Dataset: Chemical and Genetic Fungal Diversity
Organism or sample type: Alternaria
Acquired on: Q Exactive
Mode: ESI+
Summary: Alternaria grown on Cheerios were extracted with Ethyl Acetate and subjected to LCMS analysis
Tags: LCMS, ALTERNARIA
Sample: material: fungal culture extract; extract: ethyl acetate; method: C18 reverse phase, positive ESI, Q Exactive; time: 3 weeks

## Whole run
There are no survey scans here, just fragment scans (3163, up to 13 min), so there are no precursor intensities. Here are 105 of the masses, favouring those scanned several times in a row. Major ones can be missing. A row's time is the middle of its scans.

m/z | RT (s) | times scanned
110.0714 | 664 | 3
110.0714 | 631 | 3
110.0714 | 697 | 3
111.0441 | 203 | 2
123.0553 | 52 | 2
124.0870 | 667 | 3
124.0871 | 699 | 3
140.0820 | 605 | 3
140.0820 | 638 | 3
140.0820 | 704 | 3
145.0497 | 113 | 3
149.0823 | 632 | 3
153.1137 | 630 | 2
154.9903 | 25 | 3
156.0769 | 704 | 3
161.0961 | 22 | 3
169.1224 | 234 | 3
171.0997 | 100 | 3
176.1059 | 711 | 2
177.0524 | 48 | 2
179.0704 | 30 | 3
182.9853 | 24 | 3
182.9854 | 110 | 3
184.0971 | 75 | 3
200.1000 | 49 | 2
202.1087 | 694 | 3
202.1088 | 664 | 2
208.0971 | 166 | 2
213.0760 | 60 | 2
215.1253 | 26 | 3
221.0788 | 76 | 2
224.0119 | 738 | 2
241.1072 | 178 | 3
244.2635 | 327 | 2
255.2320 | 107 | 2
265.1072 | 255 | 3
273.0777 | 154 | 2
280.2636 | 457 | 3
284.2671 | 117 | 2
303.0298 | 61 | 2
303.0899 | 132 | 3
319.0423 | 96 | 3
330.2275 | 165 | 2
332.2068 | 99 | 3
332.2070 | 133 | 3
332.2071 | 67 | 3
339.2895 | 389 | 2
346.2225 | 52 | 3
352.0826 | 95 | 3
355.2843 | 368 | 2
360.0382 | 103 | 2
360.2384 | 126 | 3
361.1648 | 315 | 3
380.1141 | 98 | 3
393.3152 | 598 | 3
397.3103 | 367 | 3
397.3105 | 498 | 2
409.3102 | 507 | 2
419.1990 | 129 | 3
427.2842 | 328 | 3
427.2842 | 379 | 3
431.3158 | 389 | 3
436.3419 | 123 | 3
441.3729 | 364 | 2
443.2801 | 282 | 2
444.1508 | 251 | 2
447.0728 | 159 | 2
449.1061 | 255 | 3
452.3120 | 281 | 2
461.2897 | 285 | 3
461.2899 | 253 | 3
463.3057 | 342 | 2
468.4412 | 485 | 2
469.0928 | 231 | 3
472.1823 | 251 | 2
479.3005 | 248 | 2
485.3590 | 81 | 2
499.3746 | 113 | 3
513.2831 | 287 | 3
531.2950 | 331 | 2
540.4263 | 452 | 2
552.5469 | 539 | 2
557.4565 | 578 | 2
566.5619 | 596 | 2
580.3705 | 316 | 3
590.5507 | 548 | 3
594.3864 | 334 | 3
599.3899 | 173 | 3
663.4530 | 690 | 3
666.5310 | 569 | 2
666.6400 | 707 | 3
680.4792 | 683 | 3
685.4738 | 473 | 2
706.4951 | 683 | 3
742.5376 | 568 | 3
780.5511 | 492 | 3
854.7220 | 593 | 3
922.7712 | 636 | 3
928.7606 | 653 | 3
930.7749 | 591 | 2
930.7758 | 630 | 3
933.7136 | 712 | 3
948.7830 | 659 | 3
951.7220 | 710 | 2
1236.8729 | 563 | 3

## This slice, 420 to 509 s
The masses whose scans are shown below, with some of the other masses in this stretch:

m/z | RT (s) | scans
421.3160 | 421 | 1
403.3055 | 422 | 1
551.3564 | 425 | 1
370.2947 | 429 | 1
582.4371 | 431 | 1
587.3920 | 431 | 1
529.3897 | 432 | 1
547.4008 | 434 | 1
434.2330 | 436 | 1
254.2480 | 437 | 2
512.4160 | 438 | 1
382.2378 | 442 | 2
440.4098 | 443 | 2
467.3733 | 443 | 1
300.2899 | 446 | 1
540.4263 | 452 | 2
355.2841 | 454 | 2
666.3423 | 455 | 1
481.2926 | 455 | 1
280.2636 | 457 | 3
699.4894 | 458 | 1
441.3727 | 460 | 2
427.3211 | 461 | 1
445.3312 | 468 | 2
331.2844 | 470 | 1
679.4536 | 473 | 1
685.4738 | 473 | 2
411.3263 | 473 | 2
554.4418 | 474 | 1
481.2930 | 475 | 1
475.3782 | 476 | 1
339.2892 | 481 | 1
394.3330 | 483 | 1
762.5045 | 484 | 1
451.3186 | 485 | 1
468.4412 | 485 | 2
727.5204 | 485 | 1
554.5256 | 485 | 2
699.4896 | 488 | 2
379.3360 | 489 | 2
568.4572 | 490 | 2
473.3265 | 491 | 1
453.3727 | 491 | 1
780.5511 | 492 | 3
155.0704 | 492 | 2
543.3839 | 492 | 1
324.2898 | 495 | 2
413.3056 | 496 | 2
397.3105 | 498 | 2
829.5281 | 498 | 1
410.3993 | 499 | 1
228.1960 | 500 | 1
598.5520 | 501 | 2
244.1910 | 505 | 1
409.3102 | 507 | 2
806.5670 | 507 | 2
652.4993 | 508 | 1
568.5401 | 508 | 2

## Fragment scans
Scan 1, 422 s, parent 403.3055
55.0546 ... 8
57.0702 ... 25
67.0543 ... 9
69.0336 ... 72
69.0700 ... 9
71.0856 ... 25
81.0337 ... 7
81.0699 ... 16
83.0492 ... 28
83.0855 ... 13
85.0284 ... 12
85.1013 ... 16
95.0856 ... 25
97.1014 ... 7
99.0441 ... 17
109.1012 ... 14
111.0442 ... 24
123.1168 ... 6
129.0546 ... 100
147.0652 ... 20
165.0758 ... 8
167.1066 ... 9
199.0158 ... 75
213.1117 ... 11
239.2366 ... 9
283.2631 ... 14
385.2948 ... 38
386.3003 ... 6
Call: Precursor loses H2O to 385.2948. [M+H]+ of C22H42O6; a weak lead is Span 40, CCCCCCCCCCCCCCCC(=O)OCC(O)C1OCC(O)C1O or something close to it. Confidence 0.64. Likely class: Fatty Acyls.

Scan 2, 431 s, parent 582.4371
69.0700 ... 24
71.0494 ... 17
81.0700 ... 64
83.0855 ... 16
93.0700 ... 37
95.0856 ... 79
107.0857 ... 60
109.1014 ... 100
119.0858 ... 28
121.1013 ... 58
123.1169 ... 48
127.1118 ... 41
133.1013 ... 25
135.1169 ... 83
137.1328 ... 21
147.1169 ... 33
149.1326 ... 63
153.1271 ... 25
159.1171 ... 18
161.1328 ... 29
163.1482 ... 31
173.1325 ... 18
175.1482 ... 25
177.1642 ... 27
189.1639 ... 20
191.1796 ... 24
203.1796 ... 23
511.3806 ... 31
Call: Ion formula probably C33H60NO7+. Confidence 0.78.

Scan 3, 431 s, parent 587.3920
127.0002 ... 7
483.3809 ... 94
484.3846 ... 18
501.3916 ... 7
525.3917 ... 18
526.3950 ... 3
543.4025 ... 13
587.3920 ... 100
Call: Precursor loses CO2 to 543.4025. Ion formula probably C33H56NaO7+. Confidence 0.65.

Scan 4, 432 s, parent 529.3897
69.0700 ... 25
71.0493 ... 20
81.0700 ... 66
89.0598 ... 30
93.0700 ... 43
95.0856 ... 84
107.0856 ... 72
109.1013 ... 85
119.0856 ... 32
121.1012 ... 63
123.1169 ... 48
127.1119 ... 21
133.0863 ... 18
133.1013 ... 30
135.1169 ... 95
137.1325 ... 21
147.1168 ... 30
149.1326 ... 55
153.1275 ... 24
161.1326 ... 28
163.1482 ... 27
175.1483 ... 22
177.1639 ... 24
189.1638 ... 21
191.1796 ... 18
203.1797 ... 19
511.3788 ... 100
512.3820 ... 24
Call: Precursor loses H2O to 511.3788. Low-mass fragments fit 135.1169 C10H15+, 109.1013 C8H13+, 107.0856 C8H11+, 95.0856 C7H11+, 81.0700 C6H9+. Formula: undetermined. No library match.

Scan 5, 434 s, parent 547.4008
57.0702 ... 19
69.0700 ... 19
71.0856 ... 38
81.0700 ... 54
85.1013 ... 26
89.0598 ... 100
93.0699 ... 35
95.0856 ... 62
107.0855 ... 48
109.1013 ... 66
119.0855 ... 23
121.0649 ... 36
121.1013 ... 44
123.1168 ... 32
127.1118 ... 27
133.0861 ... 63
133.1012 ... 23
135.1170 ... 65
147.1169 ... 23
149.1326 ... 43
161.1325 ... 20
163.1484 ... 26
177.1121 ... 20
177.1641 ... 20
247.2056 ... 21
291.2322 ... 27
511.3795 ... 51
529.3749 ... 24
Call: Precursor loses 2 H2O to 511.3795. Low-mass fragments fit 135.1170 C10H15+, 133.0861 C6H13O3+, 109.1013 C8H13+, 95.0856 C7H11+, 89.0598 C4H9O2+. Possible markers: 133.0861 (polyethylene glycol unit), 89.0598 (polyethylene glycol unit). Formula: undetermined. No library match.

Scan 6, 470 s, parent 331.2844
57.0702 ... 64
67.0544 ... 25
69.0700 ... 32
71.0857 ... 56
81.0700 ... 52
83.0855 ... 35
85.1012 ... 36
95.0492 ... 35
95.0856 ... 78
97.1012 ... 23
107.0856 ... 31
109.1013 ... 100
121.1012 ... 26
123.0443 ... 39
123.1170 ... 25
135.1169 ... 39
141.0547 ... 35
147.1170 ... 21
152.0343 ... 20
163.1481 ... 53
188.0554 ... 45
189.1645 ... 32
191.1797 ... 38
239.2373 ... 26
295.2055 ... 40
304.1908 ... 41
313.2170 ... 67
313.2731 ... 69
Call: Precursor loses H2O to 313.2731. Probably MG 16:0, C19H38O4, as [M+H]+. Confidence 0.88.

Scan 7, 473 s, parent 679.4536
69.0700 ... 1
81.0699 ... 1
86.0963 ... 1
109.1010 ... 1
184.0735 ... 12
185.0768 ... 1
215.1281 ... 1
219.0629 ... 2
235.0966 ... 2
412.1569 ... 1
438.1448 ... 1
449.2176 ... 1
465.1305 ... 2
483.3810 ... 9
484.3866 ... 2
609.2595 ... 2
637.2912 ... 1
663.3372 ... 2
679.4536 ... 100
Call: Low-mass fragments fit 86.0963 C5H12N+, 81.0699 C6H9+, 69.0700 C5H9+. Formula: undetermined. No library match.

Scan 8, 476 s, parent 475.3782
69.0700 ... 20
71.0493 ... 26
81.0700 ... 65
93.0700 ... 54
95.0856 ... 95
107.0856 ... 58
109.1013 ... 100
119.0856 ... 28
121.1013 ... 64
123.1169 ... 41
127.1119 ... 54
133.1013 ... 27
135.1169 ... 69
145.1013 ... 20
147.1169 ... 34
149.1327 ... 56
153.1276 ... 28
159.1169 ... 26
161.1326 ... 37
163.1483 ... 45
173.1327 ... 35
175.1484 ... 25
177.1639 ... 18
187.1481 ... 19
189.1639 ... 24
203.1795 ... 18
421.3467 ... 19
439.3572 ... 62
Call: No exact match. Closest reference: Panaxadiol, CC1(C)CCCC(C)(C2CCC3(C)C2C(O)CC2C4(C)CCC(O)C(C)(C)C4CCC23C)O1 ([M+H]+ 461.3989), shifted by +13.9793 (+O -H2). That gives C30H50O4 ([M+H]+). Suggests CH2 oxidized to a carbonyl. Treat the relationship as a lead only.

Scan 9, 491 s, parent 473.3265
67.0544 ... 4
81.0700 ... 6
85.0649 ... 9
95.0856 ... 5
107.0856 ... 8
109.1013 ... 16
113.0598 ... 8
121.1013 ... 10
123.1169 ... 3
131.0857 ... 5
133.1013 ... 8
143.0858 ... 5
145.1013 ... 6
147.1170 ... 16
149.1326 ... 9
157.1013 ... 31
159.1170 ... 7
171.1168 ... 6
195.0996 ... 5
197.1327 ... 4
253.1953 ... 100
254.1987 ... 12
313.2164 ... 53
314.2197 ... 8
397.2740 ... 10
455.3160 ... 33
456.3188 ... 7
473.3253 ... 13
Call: Composition C29H45O5+; not identified further. Confidence 1.00.

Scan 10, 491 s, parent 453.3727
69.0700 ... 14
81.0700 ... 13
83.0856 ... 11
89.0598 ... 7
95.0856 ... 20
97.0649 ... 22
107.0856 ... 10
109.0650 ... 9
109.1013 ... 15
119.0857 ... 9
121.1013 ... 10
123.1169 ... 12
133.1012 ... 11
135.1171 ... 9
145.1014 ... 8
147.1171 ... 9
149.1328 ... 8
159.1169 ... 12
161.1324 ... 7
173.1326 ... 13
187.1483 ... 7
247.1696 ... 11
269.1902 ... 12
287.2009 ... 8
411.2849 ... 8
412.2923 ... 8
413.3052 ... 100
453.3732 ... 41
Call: Composition C31H49O2+; not identified further. Confidence 1.00.

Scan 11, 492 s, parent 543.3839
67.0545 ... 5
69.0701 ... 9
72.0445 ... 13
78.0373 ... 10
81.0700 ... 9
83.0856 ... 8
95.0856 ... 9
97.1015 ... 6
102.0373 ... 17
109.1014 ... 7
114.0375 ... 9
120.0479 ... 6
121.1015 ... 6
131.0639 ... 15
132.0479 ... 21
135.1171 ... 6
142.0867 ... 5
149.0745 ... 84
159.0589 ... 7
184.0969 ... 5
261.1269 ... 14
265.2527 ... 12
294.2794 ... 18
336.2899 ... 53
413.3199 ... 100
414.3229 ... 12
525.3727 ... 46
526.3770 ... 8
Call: Ion C29H55N2O5S+, likely [M+H]+ of C29H54N2O5S; structure open. Confidence 0.93.
Structure candidates for C29H54N2O5S [M+H]+, most likely first:
- CCCCCCCCC=CCCCCCCCC(=O)SCCNC(=O)CCNC(=O)C(O)C(C)(C)CO (in silico) 0.11
- something else 0.89

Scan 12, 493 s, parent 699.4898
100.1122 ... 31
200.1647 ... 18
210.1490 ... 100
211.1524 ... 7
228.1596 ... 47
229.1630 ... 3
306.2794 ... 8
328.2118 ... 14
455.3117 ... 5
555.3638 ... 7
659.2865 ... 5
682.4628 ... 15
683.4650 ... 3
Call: [M+NH4]+ of Enniatin A (C36H63N3O9); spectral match. CCC(C)C1C(=O)OC(C(C)C)C(=O)N(C)C(C(C)CC)C(=O)OC(C(C)C)C(=O)N(C)C(C(C)CC)C(=O)OC(C(C)C)C(=O)N1C Isomers are not excluded. (Peptidomimetics)

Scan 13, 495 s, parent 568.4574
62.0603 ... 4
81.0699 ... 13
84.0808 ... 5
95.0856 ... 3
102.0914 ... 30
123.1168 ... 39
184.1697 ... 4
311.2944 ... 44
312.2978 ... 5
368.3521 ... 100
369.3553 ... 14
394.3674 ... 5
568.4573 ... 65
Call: Ion C33H62NO6+, likely [M+H]+ of C33H61NO6; structure open. Confidence 0.97. Likely class: Fatty Acyls.
Structure candidates for C33H61NO6 [M+H]+, most likely first:
- CCCCCCCCCCCCCCCCCC(=O)OCCN1C(C)(C)CC(OC(=O)CCC(=O)O)CC1(C)C (in silico) 0.22
- something else 0.78

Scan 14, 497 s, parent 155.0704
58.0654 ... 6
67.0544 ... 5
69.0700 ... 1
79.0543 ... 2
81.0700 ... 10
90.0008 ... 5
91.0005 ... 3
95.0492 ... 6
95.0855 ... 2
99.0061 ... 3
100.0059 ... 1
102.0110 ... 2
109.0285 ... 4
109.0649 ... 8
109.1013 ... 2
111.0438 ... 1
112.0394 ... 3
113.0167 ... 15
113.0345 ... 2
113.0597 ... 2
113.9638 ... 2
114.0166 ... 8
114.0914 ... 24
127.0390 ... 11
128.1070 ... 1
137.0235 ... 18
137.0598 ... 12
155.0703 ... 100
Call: Precursor loses H2O to 137.0598, C2H4 to 127.0390, CH2O2 to 109.0649, C2H2O3 to 81.0700. Ion C8H11O3+, likely [M+H]+ of C8H10O3; structure open.

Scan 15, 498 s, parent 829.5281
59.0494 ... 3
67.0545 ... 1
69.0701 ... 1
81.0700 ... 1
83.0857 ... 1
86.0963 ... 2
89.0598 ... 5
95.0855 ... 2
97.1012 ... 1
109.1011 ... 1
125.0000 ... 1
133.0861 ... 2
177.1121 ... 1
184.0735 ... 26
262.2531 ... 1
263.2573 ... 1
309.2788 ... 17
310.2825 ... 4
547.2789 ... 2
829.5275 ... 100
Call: Low-mass fragments fit 133.0861 C6H13O3+, 95.0855 C7H11+, 89.0598 C4H9O2+, 86.0963 C5H12N+, 59.0494 C3H7O+. Possible markers: 89.0598 (polyethylene glycol unit). Formula: undetermined. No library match.

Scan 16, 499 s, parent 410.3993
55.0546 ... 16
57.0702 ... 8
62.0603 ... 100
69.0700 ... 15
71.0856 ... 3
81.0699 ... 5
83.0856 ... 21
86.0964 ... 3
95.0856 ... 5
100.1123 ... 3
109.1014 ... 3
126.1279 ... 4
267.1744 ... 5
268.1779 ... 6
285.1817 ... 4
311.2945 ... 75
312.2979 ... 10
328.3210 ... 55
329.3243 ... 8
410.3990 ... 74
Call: Level 3: NAE 24:1 | C26H51NO2 | [M+H]+. The chain is known only by its carbons and double bonds.

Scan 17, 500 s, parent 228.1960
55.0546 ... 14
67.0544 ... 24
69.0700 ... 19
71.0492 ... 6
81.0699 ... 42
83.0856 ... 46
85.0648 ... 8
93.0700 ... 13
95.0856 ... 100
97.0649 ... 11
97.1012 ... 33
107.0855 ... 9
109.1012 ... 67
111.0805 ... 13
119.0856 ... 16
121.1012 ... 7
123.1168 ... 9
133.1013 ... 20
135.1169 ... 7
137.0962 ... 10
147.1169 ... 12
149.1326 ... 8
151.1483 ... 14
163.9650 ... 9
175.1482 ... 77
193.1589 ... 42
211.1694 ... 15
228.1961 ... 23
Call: Composition C13H26NO2+; not identified further. Confidence 1.00. Likely class: Fatty Acyls.

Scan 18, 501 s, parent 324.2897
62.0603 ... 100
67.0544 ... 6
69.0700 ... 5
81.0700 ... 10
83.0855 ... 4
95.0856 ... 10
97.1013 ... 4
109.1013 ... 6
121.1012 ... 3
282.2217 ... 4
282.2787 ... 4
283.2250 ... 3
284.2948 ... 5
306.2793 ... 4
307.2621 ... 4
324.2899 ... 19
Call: [M+H]+ of NAE 18:2, C20H37NO2. Confidence 0.96.

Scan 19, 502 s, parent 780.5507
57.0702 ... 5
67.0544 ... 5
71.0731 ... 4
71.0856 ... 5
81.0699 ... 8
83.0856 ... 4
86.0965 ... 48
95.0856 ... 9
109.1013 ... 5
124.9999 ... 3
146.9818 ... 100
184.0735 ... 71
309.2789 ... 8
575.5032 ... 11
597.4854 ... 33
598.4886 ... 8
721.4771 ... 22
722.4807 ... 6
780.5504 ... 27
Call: Ion C42H80NNaO8P+, likely [M+Na]+ of C42H80NO8P; structure open. Confidence 0.96.

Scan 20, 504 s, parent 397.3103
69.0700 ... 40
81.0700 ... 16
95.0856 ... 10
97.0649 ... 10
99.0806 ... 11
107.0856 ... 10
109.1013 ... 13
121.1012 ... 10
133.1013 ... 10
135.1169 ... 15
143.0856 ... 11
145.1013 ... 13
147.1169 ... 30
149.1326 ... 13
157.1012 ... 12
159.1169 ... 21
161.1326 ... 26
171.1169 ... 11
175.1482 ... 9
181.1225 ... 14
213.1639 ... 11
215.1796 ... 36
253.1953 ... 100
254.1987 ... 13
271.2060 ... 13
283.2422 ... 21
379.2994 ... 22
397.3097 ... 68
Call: Composition C27H41O2+; not identified further. Confidence 1.00.

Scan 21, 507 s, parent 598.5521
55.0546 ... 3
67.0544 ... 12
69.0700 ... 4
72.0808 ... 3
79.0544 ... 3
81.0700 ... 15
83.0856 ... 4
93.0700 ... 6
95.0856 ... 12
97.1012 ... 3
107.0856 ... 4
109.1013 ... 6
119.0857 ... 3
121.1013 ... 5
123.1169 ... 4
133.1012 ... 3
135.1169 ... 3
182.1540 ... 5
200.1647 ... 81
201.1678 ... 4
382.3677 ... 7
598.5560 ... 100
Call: Low-mass fragments fit 109.1013 C8H13+, 95.0856 C7H11+, 93.0700 C7H9+, 81.0700 C6H9+, 67.0544 C5H7+. Candidate ion formulas, none certain: C35H72N3O4+ 0.16. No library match.

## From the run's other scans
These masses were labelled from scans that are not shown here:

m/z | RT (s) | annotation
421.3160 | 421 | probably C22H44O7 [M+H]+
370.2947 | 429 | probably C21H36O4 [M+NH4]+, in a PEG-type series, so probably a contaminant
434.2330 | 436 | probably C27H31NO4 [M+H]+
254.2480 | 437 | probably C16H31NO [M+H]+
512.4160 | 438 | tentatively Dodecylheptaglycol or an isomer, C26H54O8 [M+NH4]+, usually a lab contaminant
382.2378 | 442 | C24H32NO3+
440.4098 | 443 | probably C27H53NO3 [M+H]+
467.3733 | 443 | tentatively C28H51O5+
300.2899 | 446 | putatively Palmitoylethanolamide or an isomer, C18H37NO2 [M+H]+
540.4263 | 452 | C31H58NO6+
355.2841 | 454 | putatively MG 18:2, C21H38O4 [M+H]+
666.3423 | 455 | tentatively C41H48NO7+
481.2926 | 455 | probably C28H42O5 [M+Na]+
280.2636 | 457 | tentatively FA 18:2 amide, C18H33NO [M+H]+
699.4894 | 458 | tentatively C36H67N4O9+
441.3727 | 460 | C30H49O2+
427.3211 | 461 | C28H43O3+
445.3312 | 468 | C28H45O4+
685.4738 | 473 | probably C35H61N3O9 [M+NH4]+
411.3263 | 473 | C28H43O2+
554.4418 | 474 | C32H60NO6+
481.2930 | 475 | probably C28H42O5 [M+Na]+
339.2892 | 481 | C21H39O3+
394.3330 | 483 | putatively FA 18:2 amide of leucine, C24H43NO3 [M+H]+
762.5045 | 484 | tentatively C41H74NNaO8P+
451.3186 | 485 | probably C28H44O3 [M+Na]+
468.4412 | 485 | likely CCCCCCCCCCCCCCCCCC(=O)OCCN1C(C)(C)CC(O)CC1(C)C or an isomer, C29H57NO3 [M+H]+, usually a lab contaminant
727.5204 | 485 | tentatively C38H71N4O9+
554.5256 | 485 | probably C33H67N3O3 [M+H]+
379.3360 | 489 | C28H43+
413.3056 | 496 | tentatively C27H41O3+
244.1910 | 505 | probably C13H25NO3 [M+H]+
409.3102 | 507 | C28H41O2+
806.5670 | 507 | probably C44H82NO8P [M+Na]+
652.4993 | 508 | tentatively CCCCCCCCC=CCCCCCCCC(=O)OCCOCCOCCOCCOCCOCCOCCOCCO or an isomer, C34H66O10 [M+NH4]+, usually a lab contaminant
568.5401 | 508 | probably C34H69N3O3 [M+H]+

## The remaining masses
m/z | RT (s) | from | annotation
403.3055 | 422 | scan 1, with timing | tentatively Span 40 or an isomer, C22H42O6 [M+H]+, usually a lab contaminant, though it may just be [M+H-H2O]+ of the molecule that gives 421.3160 (C22H44O7)
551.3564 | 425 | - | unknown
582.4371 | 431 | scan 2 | tentatively C33H60NO7+
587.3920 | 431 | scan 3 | tentatively C33H56NaO7+
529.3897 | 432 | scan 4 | unknown
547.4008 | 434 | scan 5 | unknown
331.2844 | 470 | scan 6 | likely MG 16:0, C19H38O4 [M+H]+
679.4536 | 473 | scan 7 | unknown
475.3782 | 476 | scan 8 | probably C30H50O4 [M+H]+
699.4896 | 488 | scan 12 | putatively Enniatin A or an isomer, C36H63N3O9 [M+NH4]+
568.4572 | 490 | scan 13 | probably C33H61NO6 [M+H]+
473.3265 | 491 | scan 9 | C29H45O5+
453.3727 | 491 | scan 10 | C31H49O2+
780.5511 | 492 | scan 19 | probably C42H80NO8P [M+Na]+
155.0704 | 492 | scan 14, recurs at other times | probably C8H10O3 [M+H]+ (perhaps background, or a peak's tail)
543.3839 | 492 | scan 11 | probably C29H54N2O5S [M+H]+
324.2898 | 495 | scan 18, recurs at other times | NAE 18:2, C20H37NO2 [M+H]+ (perhaps background, or a peak's tail)
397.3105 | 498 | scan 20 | C27H41O2+
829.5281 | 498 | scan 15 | unknown
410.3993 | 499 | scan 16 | NAE 24:1, C26H51NO2 [M+H]+
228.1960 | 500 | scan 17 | C13H26NO2+
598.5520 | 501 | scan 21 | unknown